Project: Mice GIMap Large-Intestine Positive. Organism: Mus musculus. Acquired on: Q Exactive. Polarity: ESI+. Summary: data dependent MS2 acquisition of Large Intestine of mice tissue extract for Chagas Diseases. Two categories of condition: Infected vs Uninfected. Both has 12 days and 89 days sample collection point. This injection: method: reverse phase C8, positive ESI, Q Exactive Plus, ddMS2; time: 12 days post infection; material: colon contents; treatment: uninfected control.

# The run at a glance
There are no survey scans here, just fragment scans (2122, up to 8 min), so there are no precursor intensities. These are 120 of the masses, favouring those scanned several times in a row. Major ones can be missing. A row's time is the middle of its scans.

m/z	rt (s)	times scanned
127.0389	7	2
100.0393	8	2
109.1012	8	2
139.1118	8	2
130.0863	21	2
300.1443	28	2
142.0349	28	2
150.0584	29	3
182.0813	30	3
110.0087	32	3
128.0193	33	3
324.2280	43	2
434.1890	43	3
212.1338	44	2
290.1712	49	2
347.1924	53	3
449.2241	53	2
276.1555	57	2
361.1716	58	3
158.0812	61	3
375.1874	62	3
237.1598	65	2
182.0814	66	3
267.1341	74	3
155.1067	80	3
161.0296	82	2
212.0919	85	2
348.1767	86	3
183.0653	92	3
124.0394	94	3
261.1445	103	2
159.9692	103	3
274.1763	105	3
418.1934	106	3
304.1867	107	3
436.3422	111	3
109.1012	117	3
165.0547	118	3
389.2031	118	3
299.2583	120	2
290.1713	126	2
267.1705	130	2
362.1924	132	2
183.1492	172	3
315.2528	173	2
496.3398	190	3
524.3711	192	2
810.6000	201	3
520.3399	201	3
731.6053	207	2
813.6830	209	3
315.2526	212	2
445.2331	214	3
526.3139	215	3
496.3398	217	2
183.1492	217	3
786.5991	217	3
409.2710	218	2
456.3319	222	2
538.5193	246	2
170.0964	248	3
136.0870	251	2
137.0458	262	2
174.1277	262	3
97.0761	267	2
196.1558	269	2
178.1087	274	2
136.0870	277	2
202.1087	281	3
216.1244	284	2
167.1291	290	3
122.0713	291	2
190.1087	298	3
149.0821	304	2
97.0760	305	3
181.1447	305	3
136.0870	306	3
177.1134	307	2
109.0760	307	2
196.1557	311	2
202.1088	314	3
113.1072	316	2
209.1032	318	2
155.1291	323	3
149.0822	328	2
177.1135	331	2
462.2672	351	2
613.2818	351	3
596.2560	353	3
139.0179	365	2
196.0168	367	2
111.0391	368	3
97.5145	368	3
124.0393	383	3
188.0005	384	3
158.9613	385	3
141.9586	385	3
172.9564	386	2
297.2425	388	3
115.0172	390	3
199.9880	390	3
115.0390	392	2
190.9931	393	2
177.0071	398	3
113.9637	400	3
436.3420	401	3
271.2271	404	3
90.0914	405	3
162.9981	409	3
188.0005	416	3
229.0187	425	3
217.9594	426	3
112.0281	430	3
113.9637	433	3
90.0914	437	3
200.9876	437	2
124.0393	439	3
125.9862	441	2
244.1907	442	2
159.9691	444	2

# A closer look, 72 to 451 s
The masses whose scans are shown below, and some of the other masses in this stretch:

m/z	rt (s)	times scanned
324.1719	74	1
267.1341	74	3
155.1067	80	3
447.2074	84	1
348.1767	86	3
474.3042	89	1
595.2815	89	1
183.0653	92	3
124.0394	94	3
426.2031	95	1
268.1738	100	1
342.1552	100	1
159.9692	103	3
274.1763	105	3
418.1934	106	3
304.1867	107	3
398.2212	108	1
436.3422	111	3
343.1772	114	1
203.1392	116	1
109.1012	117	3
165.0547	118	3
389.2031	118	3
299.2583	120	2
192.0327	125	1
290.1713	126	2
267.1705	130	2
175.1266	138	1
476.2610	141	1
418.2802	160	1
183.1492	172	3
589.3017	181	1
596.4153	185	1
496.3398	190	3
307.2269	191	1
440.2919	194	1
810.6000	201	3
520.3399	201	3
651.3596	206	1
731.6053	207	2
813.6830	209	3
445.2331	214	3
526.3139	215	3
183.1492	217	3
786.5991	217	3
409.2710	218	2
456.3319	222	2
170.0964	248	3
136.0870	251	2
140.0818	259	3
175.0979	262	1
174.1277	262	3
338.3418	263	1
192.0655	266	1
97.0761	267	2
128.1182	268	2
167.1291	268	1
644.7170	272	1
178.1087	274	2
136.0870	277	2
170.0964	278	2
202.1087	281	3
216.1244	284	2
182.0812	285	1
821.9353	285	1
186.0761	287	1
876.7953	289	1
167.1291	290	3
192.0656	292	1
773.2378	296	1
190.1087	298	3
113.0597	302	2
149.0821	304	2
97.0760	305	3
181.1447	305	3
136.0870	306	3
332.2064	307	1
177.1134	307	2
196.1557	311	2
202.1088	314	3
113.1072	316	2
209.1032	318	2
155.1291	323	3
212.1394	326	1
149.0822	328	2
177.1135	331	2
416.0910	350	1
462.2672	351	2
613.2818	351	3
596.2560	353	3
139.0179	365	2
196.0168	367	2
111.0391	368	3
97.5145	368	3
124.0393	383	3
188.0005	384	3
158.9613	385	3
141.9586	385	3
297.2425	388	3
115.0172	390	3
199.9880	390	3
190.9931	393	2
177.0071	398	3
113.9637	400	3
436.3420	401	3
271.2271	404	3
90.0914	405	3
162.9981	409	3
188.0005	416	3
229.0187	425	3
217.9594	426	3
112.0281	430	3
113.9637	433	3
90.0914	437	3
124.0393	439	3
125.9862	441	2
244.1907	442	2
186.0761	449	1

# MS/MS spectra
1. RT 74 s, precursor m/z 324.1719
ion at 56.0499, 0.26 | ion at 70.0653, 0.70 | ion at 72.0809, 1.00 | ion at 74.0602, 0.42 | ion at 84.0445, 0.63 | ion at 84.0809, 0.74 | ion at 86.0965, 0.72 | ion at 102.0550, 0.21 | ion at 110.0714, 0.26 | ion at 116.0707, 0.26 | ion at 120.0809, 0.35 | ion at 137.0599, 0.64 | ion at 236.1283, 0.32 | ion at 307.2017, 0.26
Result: By mass alone: 137.0599 C8H9O2+, 120.0809 C8H10N+, 116.0707 C5H10NO2+, 110.0714 C5H8N3+, 102.0550 C4H8NO2+, 86.0965 C5H12N+, 84.0809 C5H10N+, 84.0445 C4H6NO+, 74.0602 C3H8NO+, 72.0809 C4H10N+, 70.0653 C4H8N+, 56.0499 C3H6N+. Possible markers: 120.0809 (phenylalanine immonium), 110.0714 (histidine immonium), 86.0965 (leucine or isoleucine immonium). No confident formula. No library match.

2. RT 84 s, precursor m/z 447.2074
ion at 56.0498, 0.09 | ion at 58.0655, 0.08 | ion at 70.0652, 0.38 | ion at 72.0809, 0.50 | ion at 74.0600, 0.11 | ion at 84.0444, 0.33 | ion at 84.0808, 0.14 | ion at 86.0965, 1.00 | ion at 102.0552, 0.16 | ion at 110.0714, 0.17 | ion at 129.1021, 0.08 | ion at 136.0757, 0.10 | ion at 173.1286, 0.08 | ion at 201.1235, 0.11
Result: Tentative composition C18H31N4O9+.
Annotated peaks: 56.0498 = C3H6N+; 58.0655 = C3H8N+; 70.0652 = C4H8N+; 72.0809 = C4H10N+; 74.0600 = C3H8NO+; 84.0444 = C4H6NO+; 84.0808 = C5H10N+; 86.0965 = C5H12N+; 102.0552 = C4H8NO2+; 110.0714 = C5H8N3+; 129.1021 = C6H13N2O+; 136.0757 = C8H10NO+; 173.1286 = C8H17N2O2+; 201.1235 = C9H17N2O3+

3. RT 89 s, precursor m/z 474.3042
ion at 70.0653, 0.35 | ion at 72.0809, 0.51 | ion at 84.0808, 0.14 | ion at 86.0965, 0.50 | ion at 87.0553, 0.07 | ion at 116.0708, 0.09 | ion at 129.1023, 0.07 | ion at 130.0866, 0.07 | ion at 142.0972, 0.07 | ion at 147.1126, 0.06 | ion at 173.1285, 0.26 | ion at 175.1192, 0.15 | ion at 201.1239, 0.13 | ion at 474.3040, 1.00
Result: By mass alone: 173.1285 C8H17N2O2+, 147.1126 C6H15N2O2+, 142.0972 C6H12N3O+, 130.0866 C6H12NO2+, 129.1023 C6H13N2O+, 116.0708 C5H10NO2+, 87.0553 C3H7N2O+, 86.0965 C5H12N+, 84.0808 C5H10N+, 72.0809 C4H10N+, 70.0653 C4H8N+. Possible markers: 86.0965 (leucine or isoleucine immonium), 84.0808 (lysine or pipecolate immonium), 70.0653 (proline immonium). No confident formula. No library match.

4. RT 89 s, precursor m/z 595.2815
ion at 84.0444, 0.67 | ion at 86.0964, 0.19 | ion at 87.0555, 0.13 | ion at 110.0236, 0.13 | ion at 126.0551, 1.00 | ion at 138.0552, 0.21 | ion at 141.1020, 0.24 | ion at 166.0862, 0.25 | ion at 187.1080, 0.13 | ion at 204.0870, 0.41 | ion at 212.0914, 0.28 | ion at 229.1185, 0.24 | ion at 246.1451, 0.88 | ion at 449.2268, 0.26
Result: Ion C24H43N4O13+, likely [M+H]+ of C24H42N4O13; structure open.
Annotated peaks: 84.0444 = C4H6NO+; 86.0964 = C5H12N+; 87.0555 = C3H7N2O+; 110.0236 = C5H4NO2+; 126.0551 = C6H8NO2+; 138.0552 = C7H8NO2+; 141.1020 = C7H13N2O+; 166.0862 = C9H12NO2+; 187.1080 = C8H15N2O3+; 204.0870 = C8H14NO5+; 212.0914 = C10H14NO4+; 229.1185 = C10H17N2O4+; 246.1451 = C10H20N3O4+; 449.2268 = C20H35NO10+•

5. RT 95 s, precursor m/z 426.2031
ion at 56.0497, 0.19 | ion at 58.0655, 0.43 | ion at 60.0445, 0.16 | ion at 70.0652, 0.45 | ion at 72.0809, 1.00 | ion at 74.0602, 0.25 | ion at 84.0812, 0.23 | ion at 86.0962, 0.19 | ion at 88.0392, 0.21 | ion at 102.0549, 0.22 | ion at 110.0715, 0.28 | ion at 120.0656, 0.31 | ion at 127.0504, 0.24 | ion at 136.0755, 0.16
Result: By mass alone: 136.0755 C8H10NO+, 127.0504 C5H7N2O2+, 120.0656 C4H10NO3+, 110.0715 C5H8N3+, 102.0549 C4H8NO2+, 88.0392 C3H6NO2+, 86.0962 C5H12N+, 84.0812 C5H10N+, 74.0602 C3H8NO+, 72.0809 C4H10N+, 70.0652 C4H8N+, 60.0445 C2H6NO+, 58.0655 C3H8N+, 56.0497 C3H6N+. Possible markers: 136.0755 (tyrosine immonium), 110.0715 (histidine immonium), 86.0962 (leucine or isoleucine immonium). Formula candidates: C23H28N3O5+, score 0.19. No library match.

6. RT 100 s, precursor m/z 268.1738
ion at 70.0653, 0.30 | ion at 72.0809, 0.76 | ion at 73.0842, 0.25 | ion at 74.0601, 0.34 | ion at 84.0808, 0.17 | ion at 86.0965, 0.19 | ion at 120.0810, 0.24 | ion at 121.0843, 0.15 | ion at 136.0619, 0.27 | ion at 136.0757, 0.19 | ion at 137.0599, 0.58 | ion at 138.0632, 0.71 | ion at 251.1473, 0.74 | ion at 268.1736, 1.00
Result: [M+H]+ of C14H22N2O3, probably COc1cc(CCC(=O)NCCCCN)ccc1O. Likely class: Phenols. The selected precursor is its M+1 isotope peak.

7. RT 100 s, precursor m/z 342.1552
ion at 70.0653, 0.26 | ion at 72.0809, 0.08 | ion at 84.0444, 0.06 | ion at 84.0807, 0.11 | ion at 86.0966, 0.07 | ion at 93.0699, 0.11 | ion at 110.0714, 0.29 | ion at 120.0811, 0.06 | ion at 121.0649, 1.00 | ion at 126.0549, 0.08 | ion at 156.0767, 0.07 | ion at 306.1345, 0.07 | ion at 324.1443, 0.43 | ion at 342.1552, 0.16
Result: Ion C16H24NO7+, likely [M+H]+ of C16H23NO7; structure open.
Chance of each structure for C16H23NO7 [M+H]+: CC(=O)N(CCc1ccc(O)cc1)C1C(O)OC(CO)C(O)C1O (in silico) 0.16; something else 0.84
Annotated peaks: 70.0653 = C4H8N+; 72.0809 = C4H10N+; 84.0444 = C4H6NO+; 84.0807 = C5H10N+; 86.0966 = C5H12N+; 93.0699 = C7H9+; 120.0811 = C8H10N+; 121.0649 = C8H9O+; 126.0549 = C6H8NO2+; 306.1345 = C16H20NO5+ (loss of 2 H2O); 324.1443 = C16H22NO6+ (loss of H2O); 342.1552 = C16H24NO7+ precursor

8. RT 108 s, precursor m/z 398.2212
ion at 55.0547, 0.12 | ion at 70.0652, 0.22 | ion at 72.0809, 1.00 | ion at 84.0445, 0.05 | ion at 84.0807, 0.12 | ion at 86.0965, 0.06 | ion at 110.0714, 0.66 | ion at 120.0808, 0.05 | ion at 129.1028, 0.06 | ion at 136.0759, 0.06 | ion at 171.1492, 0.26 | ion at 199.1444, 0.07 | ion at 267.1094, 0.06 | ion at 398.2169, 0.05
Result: By mass alone: 171.1492 C9H19N2O+, 136.0759 C8H10NO+, 129.1028 C6H13N2O+, 120.0808 C8H10N+, 110.0714 C5H8N3+, 86.0965 C5H12N+, 84.0807 C5H10N+, 72.0809 C4H10N+, 70.0652 C4H8N+, 55.0547 C4H7+. Possible markers: 110.0714 (histidine immonium), 70.0652 (proline immonium). No confident formula. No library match.

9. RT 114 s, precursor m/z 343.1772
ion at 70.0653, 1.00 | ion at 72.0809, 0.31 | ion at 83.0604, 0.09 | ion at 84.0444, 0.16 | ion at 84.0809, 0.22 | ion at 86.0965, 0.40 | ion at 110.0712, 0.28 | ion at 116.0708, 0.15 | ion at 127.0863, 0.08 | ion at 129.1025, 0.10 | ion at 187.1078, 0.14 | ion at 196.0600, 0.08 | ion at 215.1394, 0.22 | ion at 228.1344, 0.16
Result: By mass alone: 129.1025 C6H13N2O+, 127.0863 C6H11N2O+, 116.0708 C5H10NO2+, 110.0712 C5H8N3+, 86.0965 C5H12N+, 84.0809 C5H10N+, 84.0444 C4H6NO+, 83.0604 C4H7N2+, 72.0809 C4H10N+, 70.0653 C4H8N+. Possible markers: 110.0712 (histidine immonium), 86.0965 (leucine or isoleucine immonium), 84.0809 (lysine or pipecolate immonium). Formula candidates: C18H23N4O3+, score 0.09. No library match.

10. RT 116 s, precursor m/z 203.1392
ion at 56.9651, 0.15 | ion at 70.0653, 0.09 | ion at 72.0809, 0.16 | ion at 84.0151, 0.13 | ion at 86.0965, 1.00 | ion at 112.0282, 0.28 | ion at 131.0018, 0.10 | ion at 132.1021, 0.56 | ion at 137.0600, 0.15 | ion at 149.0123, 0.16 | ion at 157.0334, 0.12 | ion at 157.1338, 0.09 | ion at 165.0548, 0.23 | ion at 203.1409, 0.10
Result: Ion C9H19N2O3+, likely [M+H]+ of C9H18N2O3; structure open. Likely class: Carboxylic acids and derivatives.
Chance of each structure for C9H18N2O3 [M+H]+: Ala-Ile, CCC(C)C(NC(=O)C(C)N)C(=O)O 0.15; Ala-Leu, CC(C)CC(NC(=O)C(C)N)C(=O)O 0.14; something else 0.71
Annotated peaks: 70.0653 = C4H8N+; 72.0809 = C4H10N+; 86.0965 = C5H12N+; 132.1021 = C6H14NO2+ (loss of C3H5NO); 157.1338 = C8H17N2O+ (loss of CH2O2); 203.1409 = C9H19N2O3+ precursor

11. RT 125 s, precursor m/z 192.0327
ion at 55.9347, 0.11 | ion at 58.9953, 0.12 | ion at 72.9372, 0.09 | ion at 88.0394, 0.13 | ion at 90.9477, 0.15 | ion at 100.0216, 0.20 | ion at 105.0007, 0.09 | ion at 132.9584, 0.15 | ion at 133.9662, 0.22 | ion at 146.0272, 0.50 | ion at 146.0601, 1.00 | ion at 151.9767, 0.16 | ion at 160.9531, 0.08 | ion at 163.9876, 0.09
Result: Tentative composition C6H10NO4S+. The call may need more than this one scan.

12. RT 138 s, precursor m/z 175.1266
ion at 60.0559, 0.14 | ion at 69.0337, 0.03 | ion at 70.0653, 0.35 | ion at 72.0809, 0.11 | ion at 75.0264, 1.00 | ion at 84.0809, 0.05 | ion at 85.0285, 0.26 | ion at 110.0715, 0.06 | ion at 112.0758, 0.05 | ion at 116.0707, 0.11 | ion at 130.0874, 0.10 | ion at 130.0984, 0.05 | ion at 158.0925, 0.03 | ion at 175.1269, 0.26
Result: Tentative composition C8H19N2S+. A better scan would help confirm this.
Annotated peaks: 70.0653 = C4H8N+; 72.0809 = C4H10N+; 75.0264 = C3H7S+; 84.0809 = C5H10N+ (loss of C3H9NS); 175.1269 = C8H19N2S+ precursor

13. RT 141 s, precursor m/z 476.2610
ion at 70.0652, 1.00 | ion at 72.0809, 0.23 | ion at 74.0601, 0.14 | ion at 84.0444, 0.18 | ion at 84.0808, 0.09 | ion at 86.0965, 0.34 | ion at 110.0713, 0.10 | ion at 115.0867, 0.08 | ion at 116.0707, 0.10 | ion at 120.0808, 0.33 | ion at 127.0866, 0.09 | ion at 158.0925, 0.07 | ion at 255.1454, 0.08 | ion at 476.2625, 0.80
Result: By mass alone: 158.0925 C6H12N3O2+, 127.0866 C6H11N2O+, 120.0808 C8H10N+, 116.0707 C5H10NO2+, 115.0867 C5H11N2O+, 110.0713 C5H8N3+, 86.0965 C5H12N+, 84.0808 C5H10N+, 84.0444 C4H6NO+, 74.0601 C3H8NO+, 72.0809 C4H10N+, 70.0652 C4H8N+. Possible markers: 120.0808 (phenylalanine immonium), 86.0965 (leucine or isoleucine immonium), 84.0444 (glutamate or glutamine fragment). Formula candidates: C21H38N3O9+, score 0.09. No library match.

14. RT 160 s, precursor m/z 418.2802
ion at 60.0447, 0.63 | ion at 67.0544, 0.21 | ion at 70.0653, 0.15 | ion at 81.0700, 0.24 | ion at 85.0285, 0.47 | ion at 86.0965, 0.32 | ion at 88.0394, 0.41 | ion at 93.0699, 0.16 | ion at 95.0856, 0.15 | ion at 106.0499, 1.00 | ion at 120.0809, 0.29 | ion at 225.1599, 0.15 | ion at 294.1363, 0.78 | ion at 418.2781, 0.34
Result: Tentative composition C21H40NO7+.
Annotated peaks: 60.0447 = C2H6NO+; 67.0544 = C5H7+; 70.0653 = C4H8N+; 81.0700 = C6H9+; 85.0285 = C4H5O2+; 86.0965 = C5H12N+; 88.0394 = C3H6NO2+; 93.0699 = C7H9+; 95.0856 = C7H11+; 106.0499 = C3H8NO3+; 120.0809 = C8H10N+; 418.2781 = C21H40NO7+ precursor

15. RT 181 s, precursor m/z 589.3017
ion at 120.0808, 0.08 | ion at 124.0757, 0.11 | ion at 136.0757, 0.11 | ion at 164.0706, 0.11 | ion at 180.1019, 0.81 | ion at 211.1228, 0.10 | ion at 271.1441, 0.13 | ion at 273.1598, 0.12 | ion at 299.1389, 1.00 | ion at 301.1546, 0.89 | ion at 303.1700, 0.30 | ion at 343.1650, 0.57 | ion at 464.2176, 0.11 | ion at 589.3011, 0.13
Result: Ion C33H41N4O6+, likely [M+H]+ of C33H40N4O6; structure open. Likely class: Tetrapyrroles and derivatives. A better scan would help confirm this.
Annotated peaks: 120.0808 = C8H10N+; 124.0757 = C7H10NO+; 136.0757 = C8H10NO+; 164.0706 = C9H10NO2+; 180.1019 = C10H14NO2+; 211.1228 = C14H15N2+; 271.1441 = C16H19N2O2+; 273.1598 = C16H21N2O2+; 299.1389 = C17H19N2O3+; 301.1546 = C17H21N2O3+; 303.1700 = C17H23N2O3+; 343.1650 = C19H23N2O4+; 464.2176 = C26H30N3O5+; 589.3011 = C33H41N4O6+ precursor

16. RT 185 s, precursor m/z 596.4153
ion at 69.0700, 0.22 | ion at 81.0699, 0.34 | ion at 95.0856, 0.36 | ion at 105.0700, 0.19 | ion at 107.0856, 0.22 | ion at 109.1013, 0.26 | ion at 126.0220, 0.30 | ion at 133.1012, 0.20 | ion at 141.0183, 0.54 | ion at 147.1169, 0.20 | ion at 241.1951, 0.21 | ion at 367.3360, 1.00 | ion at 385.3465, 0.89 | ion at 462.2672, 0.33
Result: Tentative composition C33H58NO8+.
Annotated peaks: 69.0700 = C5H9+; 81.0699 = C6H9+; 95.0856 = C7H11+; 105.0700 = C8H9+; 107.0856 = C8H11+; 109.1013 = C8H13+; 133.1012 = C10H13+; 141.0183 = C6H5O4+; 147.1169 = C11H15+; 241.1951 = C18H25+; 367.3360 = C27H43+; 385.3465 = C27H45O+

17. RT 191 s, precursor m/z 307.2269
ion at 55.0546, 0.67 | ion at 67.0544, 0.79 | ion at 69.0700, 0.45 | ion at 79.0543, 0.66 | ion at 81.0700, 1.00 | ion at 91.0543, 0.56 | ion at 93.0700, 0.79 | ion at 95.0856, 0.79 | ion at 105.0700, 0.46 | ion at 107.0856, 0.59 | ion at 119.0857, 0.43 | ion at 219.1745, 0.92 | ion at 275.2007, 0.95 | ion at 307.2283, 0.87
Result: Mass differences fit CH4O to 275.2007. By mass alone: 119.0857 C9H11+, 107.0856 C8H11+, 105.0700 C8H9+, 95.0856 C7H11+, 93.0700 C7H9+, 91.0543 C7H7+, 81.0700 C6H9+, 79.0543 C6H7+, 69.0700 C5H9+, 67.0544 C5H7+, 55.0546 C4H7+. Possible markers: 91.0543 (benzyl or tropylium). No confident formula. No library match.

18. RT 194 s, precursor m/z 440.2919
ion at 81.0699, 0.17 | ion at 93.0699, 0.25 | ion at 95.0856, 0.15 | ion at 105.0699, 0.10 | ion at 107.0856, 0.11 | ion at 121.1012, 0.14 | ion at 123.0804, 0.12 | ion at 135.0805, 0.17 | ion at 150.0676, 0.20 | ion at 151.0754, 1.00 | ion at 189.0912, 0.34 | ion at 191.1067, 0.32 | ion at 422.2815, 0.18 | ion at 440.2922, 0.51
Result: Mass differences fit H2O to 422.2815. Formula candidates: C24H43NO4P+, score 0.64; C26H38N3O3+, score 0.34. Top candidate: [M+H]+ of C24H42NO4P. Assuming C24H43NO4P+: fragment formulas: 422.2815 C24H41NO3P+, 135.0805 C9H11O+, 123.0804 C8H11O+, 121.1012 C9H13+, 107.0856 C8H11+, 105.0699 C8H9+, 95.0856 C7H11+, 93.0699 C7H9+, 81.0699 C6H9+. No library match.

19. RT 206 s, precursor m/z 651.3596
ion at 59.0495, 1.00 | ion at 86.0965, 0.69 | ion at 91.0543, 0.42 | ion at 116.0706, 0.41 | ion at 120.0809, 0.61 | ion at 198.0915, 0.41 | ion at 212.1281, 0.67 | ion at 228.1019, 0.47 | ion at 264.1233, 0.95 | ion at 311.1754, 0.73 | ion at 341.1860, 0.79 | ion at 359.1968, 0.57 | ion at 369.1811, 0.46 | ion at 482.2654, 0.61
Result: Tentative composition C32H51N4O10+.
Annotated peaks: 59.0495 = C3H7O+; 86.0965 = C5H12N+; 91.0543 = C7H7+; 116.0706 = C5H10NO2+; 120.0809 = C8H10N+; 198.0915 = C13H12NO+; 212.1281 = C11H18NO3+; 228.1019 = C14H14NO2+; 264.1233 = C14H18NO4+; 311.1754 = C19H23N2O2+; 341.1860 = C20H25N2O3+; 359.1968 = C20H27N2O4+; 369.1811 = C21H25N2O4+; 482.2654 = C29H38O6+•

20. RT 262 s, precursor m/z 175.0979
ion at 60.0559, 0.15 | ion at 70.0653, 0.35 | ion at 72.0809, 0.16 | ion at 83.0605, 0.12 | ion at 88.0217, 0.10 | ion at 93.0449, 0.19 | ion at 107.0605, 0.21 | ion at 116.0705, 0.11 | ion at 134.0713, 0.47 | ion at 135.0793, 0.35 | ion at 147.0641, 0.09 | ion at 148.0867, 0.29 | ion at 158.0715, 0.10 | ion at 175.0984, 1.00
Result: The ion is C9H11N4+.
Annotated peaks: 70.0653 = C4H8N+; 83.0605 = C4H7N2+ (loss of C5H4N2); 93.0449 = C5H5N2+ (loss of C4H6N2); 107.0605 = C6H7N2+ (loss of C3H4N2); 134.0713 = C7H8N3+ (loss of C2H3N); 135.0793 = C7H9N3+•; 148.0867 = C8H10N3+ (loss of HCN); 158.0715 = C9H8N3+ (loss of NH3); 175.0984 = C9H11N4+ precursor

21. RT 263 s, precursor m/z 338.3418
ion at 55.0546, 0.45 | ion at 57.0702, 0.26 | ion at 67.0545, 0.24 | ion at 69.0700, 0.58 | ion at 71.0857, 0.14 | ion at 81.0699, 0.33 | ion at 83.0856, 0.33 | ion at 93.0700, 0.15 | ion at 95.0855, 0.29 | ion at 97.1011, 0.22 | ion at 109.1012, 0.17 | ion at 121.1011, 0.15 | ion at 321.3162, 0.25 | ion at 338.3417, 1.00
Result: [M+H]+ of C22H43NO. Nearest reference: FA 22:1 amide; the fit is partial.
Annotated peaks: 55.0546 = C4H7+; 57.0702 = C4H9+; 67.0545 = C5H7+; 69.0700 = C5H9+; 71.0857 = C5H11+; 81.0699 = C6H9+; 83.0856 = C6H11+; 93.0700 = C7H9+; 95.0855 = C7H11+; 97.1011 = C7H13+; 109.1012 = C8H13+; 121.1011 = C9H13+; 321.3162 = C22H41O+ (loss of NH3); 338.3417 = C22H44NO+ precursor

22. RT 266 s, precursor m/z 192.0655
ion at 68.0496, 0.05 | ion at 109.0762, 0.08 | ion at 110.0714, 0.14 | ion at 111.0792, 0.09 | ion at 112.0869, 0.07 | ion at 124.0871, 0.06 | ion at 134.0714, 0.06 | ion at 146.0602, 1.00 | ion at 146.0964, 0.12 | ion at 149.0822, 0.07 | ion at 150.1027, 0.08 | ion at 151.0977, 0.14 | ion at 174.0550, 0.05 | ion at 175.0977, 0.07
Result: Ion C10H10NO3+, likely [M+H]+ of C10H9NO3; structure open.
Chance of each structure for C10H9NO3 [M+H]+: (2-oxo-2,3-dihydro-1H-indol-3-yl)acetic acid, O=C(O)CC1C(O)=Nc2ccccc21 0.24; 5-hydroxyindole-3-acetic acid, O=C(O)Cc1c[nH]c2ccc(O)cc12 0.08; something else 0.68
Annotated peaks: 68.0496 = C4H6N+; 146.0602 = C9H8NO+ (loss of CH2O2); 174.0550 = C10H8NO2+ (loss of H2O)

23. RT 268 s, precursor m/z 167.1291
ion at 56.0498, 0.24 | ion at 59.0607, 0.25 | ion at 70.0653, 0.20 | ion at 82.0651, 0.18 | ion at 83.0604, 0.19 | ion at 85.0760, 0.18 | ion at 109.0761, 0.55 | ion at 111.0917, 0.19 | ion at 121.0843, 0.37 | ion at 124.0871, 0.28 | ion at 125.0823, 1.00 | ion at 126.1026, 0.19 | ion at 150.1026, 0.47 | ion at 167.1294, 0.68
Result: The ion is C8H15N4+.
Annotated peaks: 56.0498 = C3H6N+; 59.0607 = C2H7N2+; 70.0653 = C4H8N+ (loss of C4H7N3); 82.0651 = C5H8N+ (loss of C3H7N3); 83.0604 = C4H7N2+ (loss of C4H8N2); 85.0760 = C4H9N2+ (loss of C4H6N2); 109.0761 = C6H9N2+ (loss of C2H6N2); 111.0917 = C6H11N2+ (loss of C2H4N2); 124.0871 = C6H10N3+ (loss of C2H5N); 125.0823 = C5H9N4+ (loss of C3H6); 126.1026 = C6H12N3+ (loss of C2H3N); 150.1026 = C8H12N3+ (loss of NH3); 167.1294 = C8H15N4+ precursor

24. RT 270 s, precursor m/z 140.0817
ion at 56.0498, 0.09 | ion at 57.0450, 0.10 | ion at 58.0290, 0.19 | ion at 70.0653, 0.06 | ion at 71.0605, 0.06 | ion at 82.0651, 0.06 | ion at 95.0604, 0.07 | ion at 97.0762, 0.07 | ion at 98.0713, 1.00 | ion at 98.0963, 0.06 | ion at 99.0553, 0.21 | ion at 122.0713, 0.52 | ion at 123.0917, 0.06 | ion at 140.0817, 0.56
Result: The ion is C6H10N3O+.
Annotated peaks: 56.0498 = C3H6N+ (loss of C3H4N2O); 57.0450 = C2H5N2+ (loss of C4H5NO); 58.0290 = C2H4NO+ (loss of C4H6N2); 70.0653 = C4H8N+ (loss of C2H2N2O); 71.0605 = C3H7N2+ (loss of C3H3NO); 82.0651 = C5H8N+ (loss of CH2N2O); 95.0604 = C5H7N2+ (loss of CH3NO); 97.0762 = C5H9N2+ (loss of HNCO); 98.0713 = C4H8N3+ (loss of C2H2O); 99.0553 = C4H7N2O+ (loss of C2H3N); 122.0713 = C6H8N3+ (loss of H2O); 140.0817 = C6H10N3O+ precursor

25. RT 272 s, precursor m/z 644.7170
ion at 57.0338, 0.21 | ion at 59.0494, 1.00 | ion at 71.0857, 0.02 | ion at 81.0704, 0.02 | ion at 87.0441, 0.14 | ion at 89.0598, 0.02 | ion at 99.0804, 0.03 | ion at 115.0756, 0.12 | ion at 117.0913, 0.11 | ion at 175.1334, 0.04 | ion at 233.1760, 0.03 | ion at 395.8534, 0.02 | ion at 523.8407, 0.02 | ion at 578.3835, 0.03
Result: By mass alone: 117.0913 C6H13O2+, 115.0756 C6H11O2+, 87.0441 C4H7O2+, 59.0494 C3H7O+, 57.0338 C3H5O+. No confident formula. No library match.

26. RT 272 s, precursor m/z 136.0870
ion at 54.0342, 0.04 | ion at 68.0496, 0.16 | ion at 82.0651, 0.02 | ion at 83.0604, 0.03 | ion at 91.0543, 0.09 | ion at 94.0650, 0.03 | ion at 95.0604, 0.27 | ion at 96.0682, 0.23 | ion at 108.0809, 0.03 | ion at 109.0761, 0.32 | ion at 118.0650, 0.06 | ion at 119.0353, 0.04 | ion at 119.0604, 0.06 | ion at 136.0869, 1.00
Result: The ion is C7H10N3+.
Annotated peaks: 54.0342 = C3H4N+ (loss of C4H6N2); 68.0496 = C4H6N+ (loss of C3H4N2); 82.0651 = C5H8N+ (loss of C2H2N2); 83.0604 = C4H7N2+ (loss of C3H3N); 94.0650 = C6H8N+ (loss of CH2N2); 95.0604 = C5H7N2+ (loss of C2H3N); 109.0761 = C6H9N2+ (loss of HCN); 119.0604 = C7H7N2+ (loss of NH3); 136.0869 = C7H10N3+ precursor

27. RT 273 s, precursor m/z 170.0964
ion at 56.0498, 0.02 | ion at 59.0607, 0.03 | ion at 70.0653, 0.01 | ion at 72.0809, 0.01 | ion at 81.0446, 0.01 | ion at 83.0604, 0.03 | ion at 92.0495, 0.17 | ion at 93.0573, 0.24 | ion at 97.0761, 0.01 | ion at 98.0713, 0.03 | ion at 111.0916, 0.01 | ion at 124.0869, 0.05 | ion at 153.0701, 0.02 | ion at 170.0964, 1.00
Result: The ion is C12H12N+. Likely class: Benzene and substituted derivatives.
Annotated peaks: 56.0498 = C3H6N+; 70.0653 = C4H8N+; 92.0495 = C6H6N+ (loss of C6H6); 93.0573 = C6H7N+•; 153.0701 = C12H9+ (loss of NH3); 170.0964 = C12H12N+ precursor

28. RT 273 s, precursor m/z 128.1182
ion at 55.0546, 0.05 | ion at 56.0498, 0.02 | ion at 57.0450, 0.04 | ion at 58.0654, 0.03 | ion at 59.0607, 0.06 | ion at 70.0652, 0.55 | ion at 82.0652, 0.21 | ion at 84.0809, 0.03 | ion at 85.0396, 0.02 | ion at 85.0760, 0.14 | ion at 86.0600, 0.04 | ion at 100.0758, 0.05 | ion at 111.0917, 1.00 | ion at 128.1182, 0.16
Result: Ion C6H14N3+, likely [M+H]+ of C6H13N3; structure open.
Chance of each structure for C6H13N3 [M+H]+: 2-(2-methyl-4,5-dihydroimidazol-1-yl)ethanamine, CC1=NCCN1CCN 0.23; (2-methyl-1,4,5,6-tetrahydropyrimidin-6-yl)methanamine, CC1=NCCC(CN)N1 0.06; 2,6-dimethyl-1,4,5,6-tetrahydropyrimidin-4-amine, CC1=NC(N)CC(C)N1 0.04; something else 0.67
Annotated peaks: 55.0546 = C4H7+ (loss of C2H7N3); 59.0607 = C2H7N2+ (loss of C4H7N); 70.0652 = C4H8N+ (loss of C2H6N2); 82.0652 = C5H8N+ (loss of CH6N2); 85.0760 = C4H9N2+ (loss of C2H5N); 111.0917 = C6H11N2+ (loss of NH3); 128.1182 = C6H14N3+ precursor

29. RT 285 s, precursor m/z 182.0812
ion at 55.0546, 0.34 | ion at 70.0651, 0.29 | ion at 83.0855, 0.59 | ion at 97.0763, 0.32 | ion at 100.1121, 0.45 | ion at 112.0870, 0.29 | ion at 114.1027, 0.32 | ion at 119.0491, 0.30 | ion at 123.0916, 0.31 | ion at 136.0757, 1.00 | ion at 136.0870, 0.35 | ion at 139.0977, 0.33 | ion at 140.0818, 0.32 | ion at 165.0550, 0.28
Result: Ion C9H12NO3+, likely [M+H]+ of C9H11NO3; structure open.

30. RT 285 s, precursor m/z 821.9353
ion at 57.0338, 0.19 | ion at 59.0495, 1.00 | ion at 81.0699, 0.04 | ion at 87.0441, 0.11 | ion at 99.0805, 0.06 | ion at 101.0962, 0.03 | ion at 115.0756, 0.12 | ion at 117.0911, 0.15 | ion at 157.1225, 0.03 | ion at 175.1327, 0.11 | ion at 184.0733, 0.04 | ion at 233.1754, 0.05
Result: By mass alone: 117.0911 C6H13O2+, 115.0756 C6H11O2+, 99.0805 C6H11O+, 87.0441 C4H7O2+, 59.0495 C3H7O+, 57.0338 C3H5O+. No confident formula. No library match.

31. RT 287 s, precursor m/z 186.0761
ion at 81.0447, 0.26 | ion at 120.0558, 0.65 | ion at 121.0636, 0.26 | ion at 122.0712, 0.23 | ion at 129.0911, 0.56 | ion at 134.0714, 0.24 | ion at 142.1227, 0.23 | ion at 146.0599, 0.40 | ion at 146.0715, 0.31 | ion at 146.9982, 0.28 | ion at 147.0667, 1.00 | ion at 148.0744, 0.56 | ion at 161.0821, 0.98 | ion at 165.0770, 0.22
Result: Tentative composition C8H12NO4+. Some main peaks are unassigned, so the spectrum may be mixed.

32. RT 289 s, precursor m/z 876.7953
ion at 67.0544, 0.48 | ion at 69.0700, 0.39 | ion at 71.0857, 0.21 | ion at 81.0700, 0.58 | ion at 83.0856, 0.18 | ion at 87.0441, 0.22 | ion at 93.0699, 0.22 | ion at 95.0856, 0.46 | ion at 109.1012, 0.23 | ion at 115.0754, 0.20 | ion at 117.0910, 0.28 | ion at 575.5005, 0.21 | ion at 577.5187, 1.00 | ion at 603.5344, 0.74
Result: By mass alone: 117.0910 C6H13O2+, 115.0754 C6H11O2+, 109.1012 C8H13+, 95.0856 C7H11+, 93.0699 C7H9+, 87.0441 C4H7O2+, 83.0856 C6H11+, 81.0700 C6H9+, 71.0857 C5H11+, 69.0700 C5H9+, 67.0544 C5H7+. No confident formula. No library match.

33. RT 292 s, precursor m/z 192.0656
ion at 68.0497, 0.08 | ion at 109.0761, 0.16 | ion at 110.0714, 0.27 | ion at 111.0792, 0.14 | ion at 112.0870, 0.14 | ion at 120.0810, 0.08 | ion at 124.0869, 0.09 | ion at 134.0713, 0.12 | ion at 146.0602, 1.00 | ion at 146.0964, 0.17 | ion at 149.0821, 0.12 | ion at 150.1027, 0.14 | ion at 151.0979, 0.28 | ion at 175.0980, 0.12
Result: Ion C10H10NO3+, likely [M+H]+ of C10H9NO3; structure open.

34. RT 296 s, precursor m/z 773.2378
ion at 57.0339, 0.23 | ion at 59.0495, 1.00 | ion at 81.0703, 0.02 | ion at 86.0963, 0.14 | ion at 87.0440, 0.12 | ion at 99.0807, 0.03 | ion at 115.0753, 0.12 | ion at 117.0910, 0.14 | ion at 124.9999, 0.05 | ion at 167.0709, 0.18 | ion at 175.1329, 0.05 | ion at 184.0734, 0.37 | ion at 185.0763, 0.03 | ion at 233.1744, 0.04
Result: By mass alone: 117.0910 C6H13O2+, 115.0753 C6H11O2+, 87.0440 C4H7O2+, 86.0963 C5H12N+, 59.0495 C3H7O+, 57.0339 C3H5O+. No confident formula. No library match.

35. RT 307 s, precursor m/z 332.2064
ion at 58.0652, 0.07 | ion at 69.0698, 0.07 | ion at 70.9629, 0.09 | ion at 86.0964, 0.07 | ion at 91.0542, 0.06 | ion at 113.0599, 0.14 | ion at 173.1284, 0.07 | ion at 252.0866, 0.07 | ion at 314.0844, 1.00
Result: Tentative composition C16H30NO6+. The call may need more than this one scan.

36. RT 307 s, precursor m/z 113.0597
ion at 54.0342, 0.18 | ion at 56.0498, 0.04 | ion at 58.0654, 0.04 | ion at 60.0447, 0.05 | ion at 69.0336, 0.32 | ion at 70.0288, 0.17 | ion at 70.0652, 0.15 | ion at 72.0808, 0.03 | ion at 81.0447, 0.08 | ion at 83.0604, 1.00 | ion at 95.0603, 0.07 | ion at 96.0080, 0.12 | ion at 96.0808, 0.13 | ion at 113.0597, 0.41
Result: By mass alone: 83.0604 C4H7N2+, 81.0447 C4H5N2+, 70.0288 C3H4NO+, 69.0336 C4H5O+, 54.0342 C3H4N+. No confident formula. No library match.

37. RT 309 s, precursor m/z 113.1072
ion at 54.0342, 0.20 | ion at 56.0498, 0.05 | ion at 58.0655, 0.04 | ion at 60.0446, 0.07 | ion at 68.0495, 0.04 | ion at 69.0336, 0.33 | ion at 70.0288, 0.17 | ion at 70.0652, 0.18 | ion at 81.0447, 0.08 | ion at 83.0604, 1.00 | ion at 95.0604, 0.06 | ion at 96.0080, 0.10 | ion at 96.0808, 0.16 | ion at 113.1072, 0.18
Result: Ion C6H13N2+, likely [M+H]+ of C6H12N2; structure open.
Annotated peaks: 54.0342 = C3H4N+ (loss of C3H9N); 56.0498 = C3H6N+ (loss of C3H7N); 58.0655 = C3H8N+ (loss of C3H5N); 68.0495 = C4H6N+ (loss of C2H7N); 70.0652 = C4H8N+ (loss of C2H5N); 83.0604 = C4H7N2+ (loss of C2H6); 96.0808 = C6H10N+ (loss of NH3); 113.1072 = C6H13N2+ precursor

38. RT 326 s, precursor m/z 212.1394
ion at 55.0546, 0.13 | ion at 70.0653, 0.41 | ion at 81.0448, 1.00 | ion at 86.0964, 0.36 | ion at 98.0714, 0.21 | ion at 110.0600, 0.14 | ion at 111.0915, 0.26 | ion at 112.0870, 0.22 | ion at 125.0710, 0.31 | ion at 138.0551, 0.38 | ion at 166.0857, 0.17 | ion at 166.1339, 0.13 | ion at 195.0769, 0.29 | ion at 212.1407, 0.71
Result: Ion C10H18N3O2+, likely [M+H]+ of C10H17N3O2; structure open.
Chance of each structure for C10H17N3O2 [M+H]+: 2-(1H-imidazol-5-ylmethylamino)-4-methylpentanoic acid, CC(C)CC(NCc1cnc[nH]1)C(=O)O 0.13; CCC(C)C(NCc1cnc[nH]1)C(=O)O (in silico) 0.11; something else 0.76
Annotated peaks: 55.0546 = C4H7+; 70.0653 = C4H8N+; 81.0448 = C4H5N2+; 86.0964 = C5H12N+; 98.0714 = C4H8N3+; 110.0600 = C6H8NO+; 111.0915 = C6H11N2+; 112.0870 = C5H10N3+; 125.0710 = C6H9N2O+ (loss of C4H9NO); 138.0551 = C7H8NO2+ (loss of C3H10N2); 166.0857 = C9H12NO2+ (loss of CH6N2); 166.1339 = C9H16N3+ (loss of CH2O2); 212.1407 = C10H18N3O2+ precursor

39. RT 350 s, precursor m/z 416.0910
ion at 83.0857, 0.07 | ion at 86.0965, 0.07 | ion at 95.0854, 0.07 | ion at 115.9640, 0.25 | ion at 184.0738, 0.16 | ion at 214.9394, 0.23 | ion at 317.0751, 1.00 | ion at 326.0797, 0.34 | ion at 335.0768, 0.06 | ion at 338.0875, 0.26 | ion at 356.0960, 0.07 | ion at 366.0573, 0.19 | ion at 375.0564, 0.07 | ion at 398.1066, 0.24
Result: By mass alone: 95.0854 C7H11+, 86.0965 C5H12N+, 83.0857 C6H11+. No confident formula. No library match.

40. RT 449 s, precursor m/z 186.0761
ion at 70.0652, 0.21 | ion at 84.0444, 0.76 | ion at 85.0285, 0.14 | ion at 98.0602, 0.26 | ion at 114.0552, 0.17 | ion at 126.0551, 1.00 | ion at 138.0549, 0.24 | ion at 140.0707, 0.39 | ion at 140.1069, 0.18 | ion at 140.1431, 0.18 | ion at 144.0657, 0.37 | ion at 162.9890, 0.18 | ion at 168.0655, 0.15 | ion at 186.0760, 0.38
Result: The ion is C8H12NO4+.
Chance of each structure: CC(=O)NC1C2OCC(O2)C(O)C1O as [M+H-H2O]+ 0.08; N-Acetyl-D-Mannosamine, CC(=O)NC(C=O)C(O)C(O)C(O)CO as [M+H-2H2O]+ 0.03; something else 0.89
Annotated peaks: 70.0652 = C4H8N+; 84.0444 = C4H6NO+; 85.0285 = C4H5O2+; 98.0602 = C5H8NO+ (loss of C3H4O3); 114.0552 = C5H8NO2+ (loss of C3H4O2); 126.0551 = C6H8NO2+ (loss of C2H4O2); 138.0549 = C7H8NO2+ (loss of CH4O2); 140.0707 = C7H10NO2+ (loss of CH2O2); 144.0657 = C6H10NO3+ (loss of C2H2O); 168.0655 = C8H10NO3+ (loss of H2O); 186.0760 = C8H12NO4+ precursor

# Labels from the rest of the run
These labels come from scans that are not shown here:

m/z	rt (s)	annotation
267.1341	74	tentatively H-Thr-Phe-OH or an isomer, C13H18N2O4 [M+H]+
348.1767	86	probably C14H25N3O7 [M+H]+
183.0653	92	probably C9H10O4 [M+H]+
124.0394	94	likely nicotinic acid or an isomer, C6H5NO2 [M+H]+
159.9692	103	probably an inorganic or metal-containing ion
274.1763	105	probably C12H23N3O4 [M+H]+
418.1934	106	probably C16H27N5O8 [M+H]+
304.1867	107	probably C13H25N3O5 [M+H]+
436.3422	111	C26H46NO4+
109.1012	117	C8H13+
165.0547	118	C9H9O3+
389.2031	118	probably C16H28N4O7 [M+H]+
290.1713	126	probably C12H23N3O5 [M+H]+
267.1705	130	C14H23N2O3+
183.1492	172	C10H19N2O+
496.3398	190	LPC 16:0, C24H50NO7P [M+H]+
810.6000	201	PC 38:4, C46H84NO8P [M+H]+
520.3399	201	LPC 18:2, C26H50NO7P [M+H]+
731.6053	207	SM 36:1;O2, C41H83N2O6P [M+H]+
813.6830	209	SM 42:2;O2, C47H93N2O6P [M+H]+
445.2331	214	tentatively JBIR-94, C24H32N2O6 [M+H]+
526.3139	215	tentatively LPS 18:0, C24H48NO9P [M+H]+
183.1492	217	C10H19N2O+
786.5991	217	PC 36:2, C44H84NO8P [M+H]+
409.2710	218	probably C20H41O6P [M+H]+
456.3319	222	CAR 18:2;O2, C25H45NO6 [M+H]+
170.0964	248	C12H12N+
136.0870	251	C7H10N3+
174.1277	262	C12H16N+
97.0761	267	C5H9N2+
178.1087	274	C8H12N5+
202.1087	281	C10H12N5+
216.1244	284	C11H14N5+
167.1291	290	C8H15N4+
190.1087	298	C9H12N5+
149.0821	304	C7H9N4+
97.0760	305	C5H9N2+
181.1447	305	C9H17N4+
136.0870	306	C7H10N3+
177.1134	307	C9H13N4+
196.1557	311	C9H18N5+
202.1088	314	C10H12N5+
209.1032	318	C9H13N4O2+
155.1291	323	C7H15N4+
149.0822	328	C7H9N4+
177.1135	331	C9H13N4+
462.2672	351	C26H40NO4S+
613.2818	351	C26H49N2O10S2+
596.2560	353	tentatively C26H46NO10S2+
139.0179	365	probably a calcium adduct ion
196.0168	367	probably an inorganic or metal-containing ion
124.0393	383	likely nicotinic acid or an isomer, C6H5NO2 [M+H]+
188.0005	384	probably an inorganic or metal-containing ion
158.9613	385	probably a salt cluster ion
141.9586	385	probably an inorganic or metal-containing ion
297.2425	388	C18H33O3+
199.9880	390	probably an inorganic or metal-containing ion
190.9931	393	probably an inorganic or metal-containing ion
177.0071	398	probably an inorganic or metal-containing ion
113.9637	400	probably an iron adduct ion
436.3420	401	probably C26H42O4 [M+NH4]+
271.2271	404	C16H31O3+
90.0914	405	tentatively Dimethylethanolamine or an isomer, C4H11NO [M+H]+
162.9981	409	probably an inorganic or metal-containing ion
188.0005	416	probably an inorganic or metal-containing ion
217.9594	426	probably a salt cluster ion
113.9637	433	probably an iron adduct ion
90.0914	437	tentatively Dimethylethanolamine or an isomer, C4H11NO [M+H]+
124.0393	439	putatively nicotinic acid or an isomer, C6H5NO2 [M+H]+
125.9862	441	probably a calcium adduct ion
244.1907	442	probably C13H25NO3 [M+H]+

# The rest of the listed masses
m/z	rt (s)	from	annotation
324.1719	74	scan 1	unassigned
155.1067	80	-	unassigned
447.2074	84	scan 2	tentatively C18H31N4O9+
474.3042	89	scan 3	unassigned
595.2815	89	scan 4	probably C24H42N4O13 [M+H]+
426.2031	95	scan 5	unassigned
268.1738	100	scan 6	perhaps an isotope peak of C14H23N2O3+
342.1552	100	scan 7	probably C16H23NO7 [M+H]+
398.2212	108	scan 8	unassigned
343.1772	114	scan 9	unassigned
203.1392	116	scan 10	probably C9H18N2O3 [M+H]+
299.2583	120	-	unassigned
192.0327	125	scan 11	tentatively C6H10NO4S+
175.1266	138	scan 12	tentatively C8H19N2S+
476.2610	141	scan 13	unassigned
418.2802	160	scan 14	tentatively C21H40NO7+
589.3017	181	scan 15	probably C33H40N4O6 [M+H]+
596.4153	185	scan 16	tentatively C33H58NO8+
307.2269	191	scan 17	unassigned
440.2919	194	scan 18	unassigned
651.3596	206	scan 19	tentatively C32H51N4O10+
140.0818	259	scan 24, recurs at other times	C6H10N3O+ (perhaps background, or a peak's tail)
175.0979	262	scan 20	C9H11N4+
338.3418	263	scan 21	tentatively FA 22:1 amide or an isomer, C22H43NO [M+H]+, usually a lab contaminant
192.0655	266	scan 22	probably C10H9NO3 [M+H]+
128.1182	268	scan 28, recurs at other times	probably C6H13N3 [M+H]+ (perhaps background, or a peak's tail)
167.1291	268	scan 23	C8H15N4+
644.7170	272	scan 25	unassigned
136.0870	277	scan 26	C7H10N3+
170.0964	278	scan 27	C12H12N+
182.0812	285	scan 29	probably C9H11NO3 [M+H]+
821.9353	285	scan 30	unassigned
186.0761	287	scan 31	tentatively C8H12NO4+ (the spectrum may be mixed)
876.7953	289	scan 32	unassigned
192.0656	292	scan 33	probably C10H9NO3 [M+H]+
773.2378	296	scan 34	unassigned
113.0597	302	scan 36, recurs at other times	unassigned (perhaps background, or a peak's tail)
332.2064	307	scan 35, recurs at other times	tentatively C16H30NO6+ (perhaps background, or a peak's tail)
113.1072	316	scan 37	probably C6H12N2 [M+H]+
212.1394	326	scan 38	probably C10H17N3O2 [M+H]+
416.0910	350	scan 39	unassigned
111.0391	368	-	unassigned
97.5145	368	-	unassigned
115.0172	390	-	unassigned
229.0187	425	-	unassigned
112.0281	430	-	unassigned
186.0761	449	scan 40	C8H12NO4+